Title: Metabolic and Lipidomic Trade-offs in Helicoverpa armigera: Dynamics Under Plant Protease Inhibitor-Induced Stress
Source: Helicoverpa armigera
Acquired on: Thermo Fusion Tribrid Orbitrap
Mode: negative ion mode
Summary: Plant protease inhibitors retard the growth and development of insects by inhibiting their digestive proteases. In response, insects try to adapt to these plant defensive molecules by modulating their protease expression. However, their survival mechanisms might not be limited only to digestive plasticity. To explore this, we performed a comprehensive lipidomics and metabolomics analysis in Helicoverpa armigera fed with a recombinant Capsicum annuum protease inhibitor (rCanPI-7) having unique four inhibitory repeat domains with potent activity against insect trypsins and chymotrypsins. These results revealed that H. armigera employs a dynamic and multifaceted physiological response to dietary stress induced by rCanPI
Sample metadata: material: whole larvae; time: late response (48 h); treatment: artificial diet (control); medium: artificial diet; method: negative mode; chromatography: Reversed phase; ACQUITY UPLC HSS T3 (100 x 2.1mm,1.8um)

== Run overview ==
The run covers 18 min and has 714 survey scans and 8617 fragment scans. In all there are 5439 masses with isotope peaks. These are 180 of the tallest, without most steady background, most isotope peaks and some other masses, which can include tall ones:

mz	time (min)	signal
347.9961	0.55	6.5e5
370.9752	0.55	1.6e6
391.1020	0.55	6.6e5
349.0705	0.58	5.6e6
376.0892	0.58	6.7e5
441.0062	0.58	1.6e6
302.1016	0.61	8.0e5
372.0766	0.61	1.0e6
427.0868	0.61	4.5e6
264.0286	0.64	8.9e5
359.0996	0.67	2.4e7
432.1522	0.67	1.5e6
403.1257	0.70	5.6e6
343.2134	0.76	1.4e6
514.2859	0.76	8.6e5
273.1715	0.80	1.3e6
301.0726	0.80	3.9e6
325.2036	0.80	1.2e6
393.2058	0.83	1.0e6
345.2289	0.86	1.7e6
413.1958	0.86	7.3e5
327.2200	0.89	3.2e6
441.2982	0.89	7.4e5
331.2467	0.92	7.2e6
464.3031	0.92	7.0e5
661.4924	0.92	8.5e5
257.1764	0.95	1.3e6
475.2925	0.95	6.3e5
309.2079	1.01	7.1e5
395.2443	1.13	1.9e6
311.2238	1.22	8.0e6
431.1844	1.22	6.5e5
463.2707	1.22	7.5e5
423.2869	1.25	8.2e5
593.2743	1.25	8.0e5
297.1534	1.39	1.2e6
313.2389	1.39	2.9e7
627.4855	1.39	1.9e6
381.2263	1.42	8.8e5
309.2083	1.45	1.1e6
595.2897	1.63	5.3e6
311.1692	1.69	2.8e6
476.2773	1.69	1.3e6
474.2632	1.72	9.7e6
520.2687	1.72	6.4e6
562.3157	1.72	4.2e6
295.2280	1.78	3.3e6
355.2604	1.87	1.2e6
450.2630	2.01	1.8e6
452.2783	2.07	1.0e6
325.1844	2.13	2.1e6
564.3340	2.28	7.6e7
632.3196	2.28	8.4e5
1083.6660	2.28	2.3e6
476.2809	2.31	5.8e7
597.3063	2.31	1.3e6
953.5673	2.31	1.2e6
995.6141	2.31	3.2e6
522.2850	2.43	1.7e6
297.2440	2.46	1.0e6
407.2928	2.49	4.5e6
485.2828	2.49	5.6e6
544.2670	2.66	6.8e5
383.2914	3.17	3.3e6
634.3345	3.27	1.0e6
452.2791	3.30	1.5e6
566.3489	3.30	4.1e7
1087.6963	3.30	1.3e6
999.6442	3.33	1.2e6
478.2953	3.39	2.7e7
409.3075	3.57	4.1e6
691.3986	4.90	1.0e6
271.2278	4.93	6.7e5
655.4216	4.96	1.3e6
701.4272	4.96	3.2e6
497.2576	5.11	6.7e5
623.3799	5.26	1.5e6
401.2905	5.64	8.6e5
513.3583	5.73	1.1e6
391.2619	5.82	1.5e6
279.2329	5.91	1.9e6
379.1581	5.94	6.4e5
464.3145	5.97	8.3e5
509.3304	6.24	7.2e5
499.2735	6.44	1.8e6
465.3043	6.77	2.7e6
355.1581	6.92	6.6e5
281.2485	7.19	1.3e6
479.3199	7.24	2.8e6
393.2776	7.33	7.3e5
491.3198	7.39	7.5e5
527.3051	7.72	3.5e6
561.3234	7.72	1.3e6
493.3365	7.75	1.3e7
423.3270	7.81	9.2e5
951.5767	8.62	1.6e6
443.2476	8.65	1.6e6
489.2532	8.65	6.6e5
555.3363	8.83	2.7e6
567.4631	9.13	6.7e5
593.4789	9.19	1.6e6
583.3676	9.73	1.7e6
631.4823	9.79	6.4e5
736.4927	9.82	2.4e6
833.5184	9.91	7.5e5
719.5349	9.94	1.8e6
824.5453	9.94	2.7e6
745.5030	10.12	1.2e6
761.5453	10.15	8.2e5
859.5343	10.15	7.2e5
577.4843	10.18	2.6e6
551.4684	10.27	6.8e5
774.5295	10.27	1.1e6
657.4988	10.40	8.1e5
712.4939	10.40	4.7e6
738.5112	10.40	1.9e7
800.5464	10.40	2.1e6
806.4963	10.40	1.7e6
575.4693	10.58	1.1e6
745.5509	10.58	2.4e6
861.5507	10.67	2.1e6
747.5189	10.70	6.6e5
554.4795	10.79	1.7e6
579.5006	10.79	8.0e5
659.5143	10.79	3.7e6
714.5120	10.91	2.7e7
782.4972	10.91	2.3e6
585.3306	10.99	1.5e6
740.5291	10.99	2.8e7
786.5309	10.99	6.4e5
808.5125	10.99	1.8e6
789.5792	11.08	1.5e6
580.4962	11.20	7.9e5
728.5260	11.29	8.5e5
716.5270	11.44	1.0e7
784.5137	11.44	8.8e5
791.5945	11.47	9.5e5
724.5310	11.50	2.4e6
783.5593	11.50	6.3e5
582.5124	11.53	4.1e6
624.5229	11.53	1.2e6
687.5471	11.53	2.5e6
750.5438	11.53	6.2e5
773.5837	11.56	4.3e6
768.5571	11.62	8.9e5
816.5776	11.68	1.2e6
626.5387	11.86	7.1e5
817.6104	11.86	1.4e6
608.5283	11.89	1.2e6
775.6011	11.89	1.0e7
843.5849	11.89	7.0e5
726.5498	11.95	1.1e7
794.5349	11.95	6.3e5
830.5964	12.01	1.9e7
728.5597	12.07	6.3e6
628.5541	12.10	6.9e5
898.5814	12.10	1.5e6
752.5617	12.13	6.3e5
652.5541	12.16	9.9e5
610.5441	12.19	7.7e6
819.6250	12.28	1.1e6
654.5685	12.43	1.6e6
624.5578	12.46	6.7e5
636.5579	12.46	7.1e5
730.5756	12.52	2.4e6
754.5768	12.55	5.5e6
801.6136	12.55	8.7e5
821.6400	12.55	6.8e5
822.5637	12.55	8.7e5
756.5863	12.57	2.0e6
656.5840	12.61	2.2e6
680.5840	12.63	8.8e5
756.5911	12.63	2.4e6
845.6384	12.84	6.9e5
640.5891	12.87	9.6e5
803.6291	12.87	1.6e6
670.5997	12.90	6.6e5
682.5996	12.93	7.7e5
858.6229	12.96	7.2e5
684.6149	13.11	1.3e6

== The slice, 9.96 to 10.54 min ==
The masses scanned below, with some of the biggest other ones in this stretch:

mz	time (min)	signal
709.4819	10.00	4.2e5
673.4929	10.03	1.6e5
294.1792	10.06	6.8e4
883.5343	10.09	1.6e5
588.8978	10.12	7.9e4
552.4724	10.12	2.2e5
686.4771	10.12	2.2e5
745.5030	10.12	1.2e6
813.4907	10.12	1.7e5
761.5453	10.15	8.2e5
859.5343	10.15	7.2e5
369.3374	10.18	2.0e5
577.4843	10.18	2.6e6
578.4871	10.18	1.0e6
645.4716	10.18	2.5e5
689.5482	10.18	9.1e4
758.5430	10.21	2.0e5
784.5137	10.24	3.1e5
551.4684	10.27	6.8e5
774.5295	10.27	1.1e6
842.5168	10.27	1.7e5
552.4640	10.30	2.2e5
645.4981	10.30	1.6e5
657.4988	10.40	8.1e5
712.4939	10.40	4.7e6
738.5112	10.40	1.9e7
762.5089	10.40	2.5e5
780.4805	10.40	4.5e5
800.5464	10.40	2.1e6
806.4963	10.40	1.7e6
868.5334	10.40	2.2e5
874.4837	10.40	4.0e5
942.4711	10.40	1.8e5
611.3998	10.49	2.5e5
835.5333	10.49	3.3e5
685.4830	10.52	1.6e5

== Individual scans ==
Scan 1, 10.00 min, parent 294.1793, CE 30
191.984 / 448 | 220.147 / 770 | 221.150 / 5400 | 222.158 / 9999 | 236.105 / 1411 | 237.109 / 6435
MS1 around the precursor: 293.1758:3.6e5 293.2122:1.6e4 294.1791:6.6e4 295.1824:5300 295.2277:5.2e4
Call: Composition C17H25O4-; not identified further. What was isolated is the M+1 isotope of that ion.

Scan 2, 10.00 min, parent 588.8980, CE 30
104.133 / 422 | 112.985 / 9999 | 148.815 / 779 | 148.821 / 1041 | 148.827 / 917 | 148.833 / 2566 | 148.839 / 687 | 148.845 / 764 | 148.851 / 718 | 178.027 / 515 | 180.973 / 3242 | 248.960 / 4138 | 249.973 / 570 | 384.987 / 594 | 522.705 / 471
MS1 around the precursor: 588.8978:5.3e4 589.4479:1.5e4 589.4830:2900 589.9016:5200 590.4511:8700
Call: Likely inorganic or metal-containing ion. Estimated probability 0.80.

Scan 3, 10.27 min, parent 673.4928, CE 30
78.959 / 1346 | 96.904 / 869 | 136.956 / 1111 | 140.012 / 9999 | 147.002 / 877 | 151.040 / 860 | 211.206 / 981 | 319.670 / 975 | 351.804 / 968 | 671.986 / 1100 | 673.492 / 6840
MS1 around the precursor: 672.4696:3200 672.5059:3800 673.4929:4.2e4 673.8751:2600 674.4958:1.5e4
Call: Likely the lipid PE-Cer 34:2;O3 (C36H71N2O7P, [M-H]-). Estimated probability 0.74.
Peaks: 78.959 O3P-; 140.012 C2H7NO4P-; 151.040 C8H7O3-; 211.206 C14H27O-; 673.492 precursor

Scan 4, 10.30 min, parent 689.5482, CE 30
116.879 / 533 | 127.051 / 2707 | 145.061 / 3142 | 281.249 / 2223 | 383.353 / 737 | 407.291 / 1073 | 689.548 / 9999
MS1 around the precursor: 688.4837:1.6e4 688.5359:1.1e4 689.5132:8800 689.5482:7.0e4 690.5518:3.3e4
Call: Ion formula probably C41H73N2O6-. This scan alone may not settle the call. Estimated probability 0.87.
Peaks: 127.051 C5H7N2O2-; 145.061 C5H9N2O3-; 281.249 C18H33O2-; 383.353 C24H47O3-; 407.291 C23H39N2O4-; 689.548 precursor

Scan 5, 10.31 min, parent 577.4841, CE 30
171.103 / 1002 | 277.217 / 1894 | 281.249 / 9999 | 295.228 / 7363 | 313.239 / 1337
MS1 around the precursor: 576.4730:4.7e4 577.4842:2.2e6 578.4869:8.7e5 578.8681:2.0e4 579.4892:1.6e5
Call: Composition C36H65O5-; not identified further. Estimated probability 1.00.
Peaks: 171.103 C9H15O3-; 277.217 C18H29O2-; 281.249 C18H33O2-; 295.228 C18H31O3-; 313.239 C18H33O4-

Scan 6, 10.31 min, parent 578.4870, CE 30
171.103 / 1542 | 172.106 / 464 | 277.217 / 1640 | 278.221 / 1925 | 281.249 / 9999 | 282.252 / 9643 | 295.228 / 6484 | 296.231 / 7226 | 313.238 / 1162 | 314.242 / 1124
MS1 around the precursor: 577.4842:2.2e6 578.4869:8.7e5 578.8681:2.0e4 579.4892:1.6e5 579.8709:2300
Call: Composition C36H65O5-; not identified further. What was isolated is the M+1 isotope of that ion. Estimated probability 0.98.

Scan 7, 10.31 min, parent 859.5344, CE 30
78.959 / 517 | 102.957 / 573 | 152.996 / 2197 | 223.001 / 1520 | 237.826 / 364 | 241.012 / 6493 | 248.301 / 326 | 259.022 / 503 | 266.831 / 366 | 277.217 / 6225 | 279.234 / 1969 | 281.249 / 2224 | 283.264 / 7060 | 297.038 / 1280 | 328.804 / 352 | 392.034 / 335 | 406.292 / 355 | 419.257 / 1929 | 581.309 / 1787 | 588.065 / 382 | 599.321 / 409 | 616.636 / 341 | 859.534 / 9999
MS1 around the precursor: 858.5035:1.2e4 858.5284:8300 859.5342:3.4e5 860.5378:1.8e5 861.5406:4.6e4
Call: PI 18:0_18:3, C45H81O13P, [M-H]-; phosphatidylinositol by its class-specific fragments. Chain lengths come from the fragments; sn-positions and double-bond positions are open.
Peaks: 78.959 O3P-; 152.996 C3H6O5P-; 223.001 C6H8O7P-; 241.012 C6H10O8P-; 259.022 C6H12O9P-; 277.217 C18H29O2-; 279.234 C18H31O2-; 281.249 C18H33O2-; 283.264 C18H35O2-; 297.038 C9H14O9P-; 581.309 C27H50O11P-; 599.321 C27H52O12P-; 859.534 precursor

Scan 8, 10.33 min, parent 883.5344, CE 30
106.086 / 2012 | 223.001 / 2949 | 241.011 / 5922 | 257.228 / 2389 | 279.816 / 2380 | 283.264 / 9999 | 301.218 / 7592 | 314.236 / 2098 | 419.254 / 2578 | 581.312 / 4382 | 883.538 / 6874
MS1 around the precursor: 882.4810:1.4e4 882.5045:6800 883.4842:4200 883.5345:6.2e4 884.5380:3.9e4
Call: Fragments are those of a phosphatidylinositol. Mass fits PI 18:0_20:5, C47H81O13P, as [M-H]-.
Peaks: 223.001 C6H8O7P-; 241.011 C6H10O8P-; 257.228 C19H29-; 283.264 C18H35O2-; 301.218 C20H29O2-; 581.312 C27H50O11P-; 883.538 precursor

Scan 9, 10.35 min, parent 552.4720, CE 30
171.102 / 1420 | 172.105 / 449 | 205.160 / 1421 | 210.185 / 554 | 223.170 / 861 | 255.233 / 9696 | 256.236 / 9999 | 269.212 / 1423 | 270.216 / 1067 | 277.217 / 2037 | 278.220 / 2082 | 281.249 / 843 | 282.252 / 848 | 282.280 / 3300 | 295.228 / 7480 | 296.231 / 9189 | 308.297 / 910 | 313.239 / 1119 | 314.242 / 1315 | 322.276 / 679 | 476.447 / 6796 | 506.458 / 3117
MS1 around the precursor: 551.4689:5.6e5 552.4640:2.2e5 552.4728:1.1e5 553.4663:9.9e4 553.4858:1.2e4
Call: Composition C34H63O5-; not identified further. What was isolated is the M+1 isotope of that ion. The spectrum may be mixed.

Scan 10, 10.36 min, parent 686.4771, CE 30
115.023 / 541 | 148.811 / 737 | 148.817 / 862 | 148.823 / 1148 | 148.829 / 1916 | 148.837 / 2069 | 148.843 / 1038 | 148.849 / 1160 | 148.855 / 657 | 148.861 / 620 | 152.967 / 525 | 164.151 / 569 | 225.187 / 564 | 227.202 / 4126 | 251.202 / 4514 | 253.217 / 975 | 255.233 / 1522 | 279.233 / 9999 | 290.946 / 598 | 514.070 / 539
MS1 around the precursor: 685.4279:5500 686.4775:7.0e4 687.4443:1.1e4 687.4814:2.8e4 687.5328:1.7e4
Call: C37H69NO8P-; most likely C37H70NO8P as [M-H]-. No structure assigned. Estimated probability 0.93.
Peaks: 225.187 C14H25O2-; 227.202 C14H27O2-; 251.202 C16H27O2-; 253.217 C16H29O2-; 255.233 C16H31O2-; 279.233 C18H31O2-

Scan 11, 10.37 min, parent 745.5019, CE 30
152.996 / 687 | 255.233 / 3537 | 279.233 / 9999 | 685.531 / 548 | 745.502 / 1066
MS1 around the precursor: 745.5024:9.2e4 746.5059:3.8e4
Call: Level 3: PG 16:0_18:2 | C40H75O10P | [M-H]-.
Peaks: 152.996 C3H6O5P-; 255.233 C16H31O2-; 279.233 C18H31O2-; 745.502 precursor

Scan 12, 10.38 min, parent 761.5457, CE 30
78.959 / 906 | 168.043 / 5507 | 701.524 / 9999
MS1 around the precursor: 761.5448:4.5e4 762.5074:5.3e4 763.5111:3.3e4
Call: C40H78N2O9P-; most likely C39H77N2O7P as [M+HCOO]-. No structure assigned. Estimated probability 0.97.
Peaks: 78.959 O3P-; 168.043 C4H11NO4P-; 701.524 C38H74N2O7P- (C2H4O2 lost)

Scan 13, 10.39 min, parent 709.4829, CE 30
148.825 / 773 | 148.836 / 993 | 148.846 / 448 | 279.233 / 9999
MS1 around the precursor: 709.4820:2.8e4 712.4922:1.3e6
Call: C40H70O8P-; most likely C40H71O8P as [M-H]-. No structure assigned. This scan alone may not settle the call. Estimated probability 0.93.
Peaks: 279.233 C18H31O2-
Structure candidates for C40H71O8P [M-H]-, most likely first: CCC=CCC=CCC=CCCCCCCCC(=O)OC(COC(=O)CCCCCCCC=CCCCCCCCC)COP(=O)(O)OC, p=0.23; CCC=CCC=CCC=CCCCCCCCCCC(=O)OC(COC(=O)CCCCCCCC=CCCCCCC)COP(=O)(O)OC, p=0.06; CCCCC=CCC=CCCCCCCCC(=O)OCC(COP(=O)(O)OCC)OC(=O)CCCCCCCC=CCC=CCCCCC, p=0.06; CCCC=CCC=CCCCCCCCC(=O)OCC(COP(=O)(O)OCCC)OC(=O)CCCCCCCC=CCC=CCCCCC, p=0.04; other, p=0.61

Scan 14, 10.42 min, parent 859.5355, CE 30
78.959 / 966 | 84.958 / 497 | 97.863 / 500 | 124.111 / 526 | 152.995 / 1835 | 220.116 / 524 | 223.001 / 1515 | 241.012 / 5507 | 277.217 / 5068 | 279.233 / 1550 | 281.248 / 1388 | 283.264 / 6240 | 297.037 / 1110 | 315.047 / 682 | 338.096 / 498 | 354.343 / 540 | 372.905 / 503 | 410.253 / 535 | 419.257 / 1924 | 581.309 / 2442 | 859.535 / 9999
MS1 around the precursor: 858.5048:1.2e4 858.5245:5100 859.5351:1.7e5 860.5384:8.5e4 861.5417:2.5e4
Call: phosphatidylinositol; PI 18:0_18:3; C45H81O13P; [M-H]-.
Peaks: 78.959 O3P-; 152.995 C3H6O5P-; 223.001 C6H8O7P-; 241.012 C6H10O8P-; 277.217 C18H29O2-; 279.233 C18H31O2-; 281.248 C18H33O2-; 283.264 C18H35O2-; 297.037 C9H14O9P-; 581.309 C27H50O11P-; 859.535 precursor

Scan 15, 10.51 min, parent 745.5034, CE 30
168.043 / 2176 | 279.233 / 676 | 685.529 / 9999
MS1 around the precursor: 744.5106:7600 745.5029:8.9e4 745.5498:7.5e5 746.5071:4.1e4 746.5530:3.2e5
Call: Candidate ion formulas, none certain: C40H74O10P- 0.63. Top candidate: [M-H]- of C40H75O10P. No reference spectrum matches. The spectrum may be mixed.

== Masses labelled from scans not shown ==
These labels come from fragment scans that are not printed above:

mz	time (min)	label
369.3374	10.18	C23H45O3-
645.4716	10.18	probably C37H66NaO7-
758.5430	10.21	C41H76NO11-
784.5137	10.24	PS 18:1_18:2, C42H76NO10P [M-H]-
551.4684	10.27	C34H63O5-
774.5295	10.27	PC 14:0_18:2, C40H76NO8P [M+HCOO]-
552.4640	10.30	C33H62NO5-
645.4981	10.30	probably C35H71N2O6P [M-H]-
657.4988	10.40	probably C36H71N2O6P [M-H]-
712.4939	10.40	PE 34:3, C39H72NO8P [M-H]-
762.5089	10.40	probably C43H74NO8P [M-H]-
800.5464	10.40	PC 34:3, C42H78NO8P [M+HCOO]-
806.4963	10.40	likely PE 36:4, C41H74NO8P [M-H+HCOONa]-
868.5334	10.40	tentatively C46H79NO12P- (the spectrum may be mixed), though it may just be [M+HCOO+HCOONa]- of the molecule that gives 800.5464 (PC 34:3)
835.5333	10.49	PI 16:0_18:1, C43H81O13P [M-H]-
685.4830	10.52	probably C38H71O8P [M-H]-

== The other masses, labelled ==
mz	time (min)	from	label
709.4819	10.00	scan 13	probably C40H71O8P [M-H]-
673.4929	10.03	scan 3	likely PE-Cer 34:2;O3, C36H71N2O7P [M-H]-
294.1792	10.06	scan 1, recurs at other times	perhaps an isotope peak of C17H25O4- (perhaps background, or a peak's tail)
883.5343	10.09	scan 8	PI 18:0_20:5, C47H81O13P [M-H]-
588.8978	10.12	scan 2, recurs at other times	probably an inorganic or metal-containing ion (perhaps background, or a peak's tail)
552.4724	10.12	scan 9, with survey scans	probably an isotope peak of 551.4684
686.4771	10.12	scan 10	probably C37H70NO8P [M-H]-
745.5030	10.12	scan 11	PG 16:0_18:2 or its isomer BMP, C40H75O10P [M-H]-
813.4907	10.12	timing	probably [M-H+HCOONa]- of the molecule that gives 745.5030 (PG 16:0_18:2 or its isomer BMP)
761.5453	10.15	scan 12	probably C39H77N2O7P [M+HCOO]-
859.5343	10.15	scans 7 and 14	PI 18:0_18:3, C45H81O13P [M-H]-
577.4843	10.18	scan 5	C36H65O5-
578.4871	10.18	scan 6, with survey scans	probably an isotope peak of 577.4843
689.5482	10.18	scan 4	tentatively C41H73N2O6-
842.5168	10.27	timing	probably [M+HCOO+HCOONa]- of the molecule that gives 774.5295 (PC 14:0_18:2)
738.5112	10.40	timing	probably [M-H]- of the molecule that gives 806.4963 (likely PE 36:4)
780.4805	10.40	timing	probably [M-H+HCOONa]- of the molecule that gives 712.4939 (PE 34:3)
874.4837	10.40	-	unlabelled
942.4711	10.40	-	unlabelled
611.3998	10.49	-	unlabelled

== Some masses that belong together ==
- At 10.12 min, 2 masses probably come from one molecule, PG 16:0_18:2 or its isomer BMP (C40H75O10P): 745.5030 [M-H]- and 813.4907 [M-H+HCOONa]-.
- At 10.27 min, 2 masses probably come from one molecule, PC 14:0_18:2 (C40H76NO8P): 774.5295 [M+HCOO]- and 842.5168 [M+HCOO+HCOONa]-.
- At 10.40 min, 2 masses probably come from one molecule, PE 34:3 (C39H72NO8P): 712.4939 [M-H]- and 780.4805 [M-H+HCOONa]-.
- At 10.40 min, 2 masses probably come from one molecule, likely PE 36:4 (C41H74NO8P): 806.4963 [M-H+HCOONa]- and 738.5112 [M-H]-.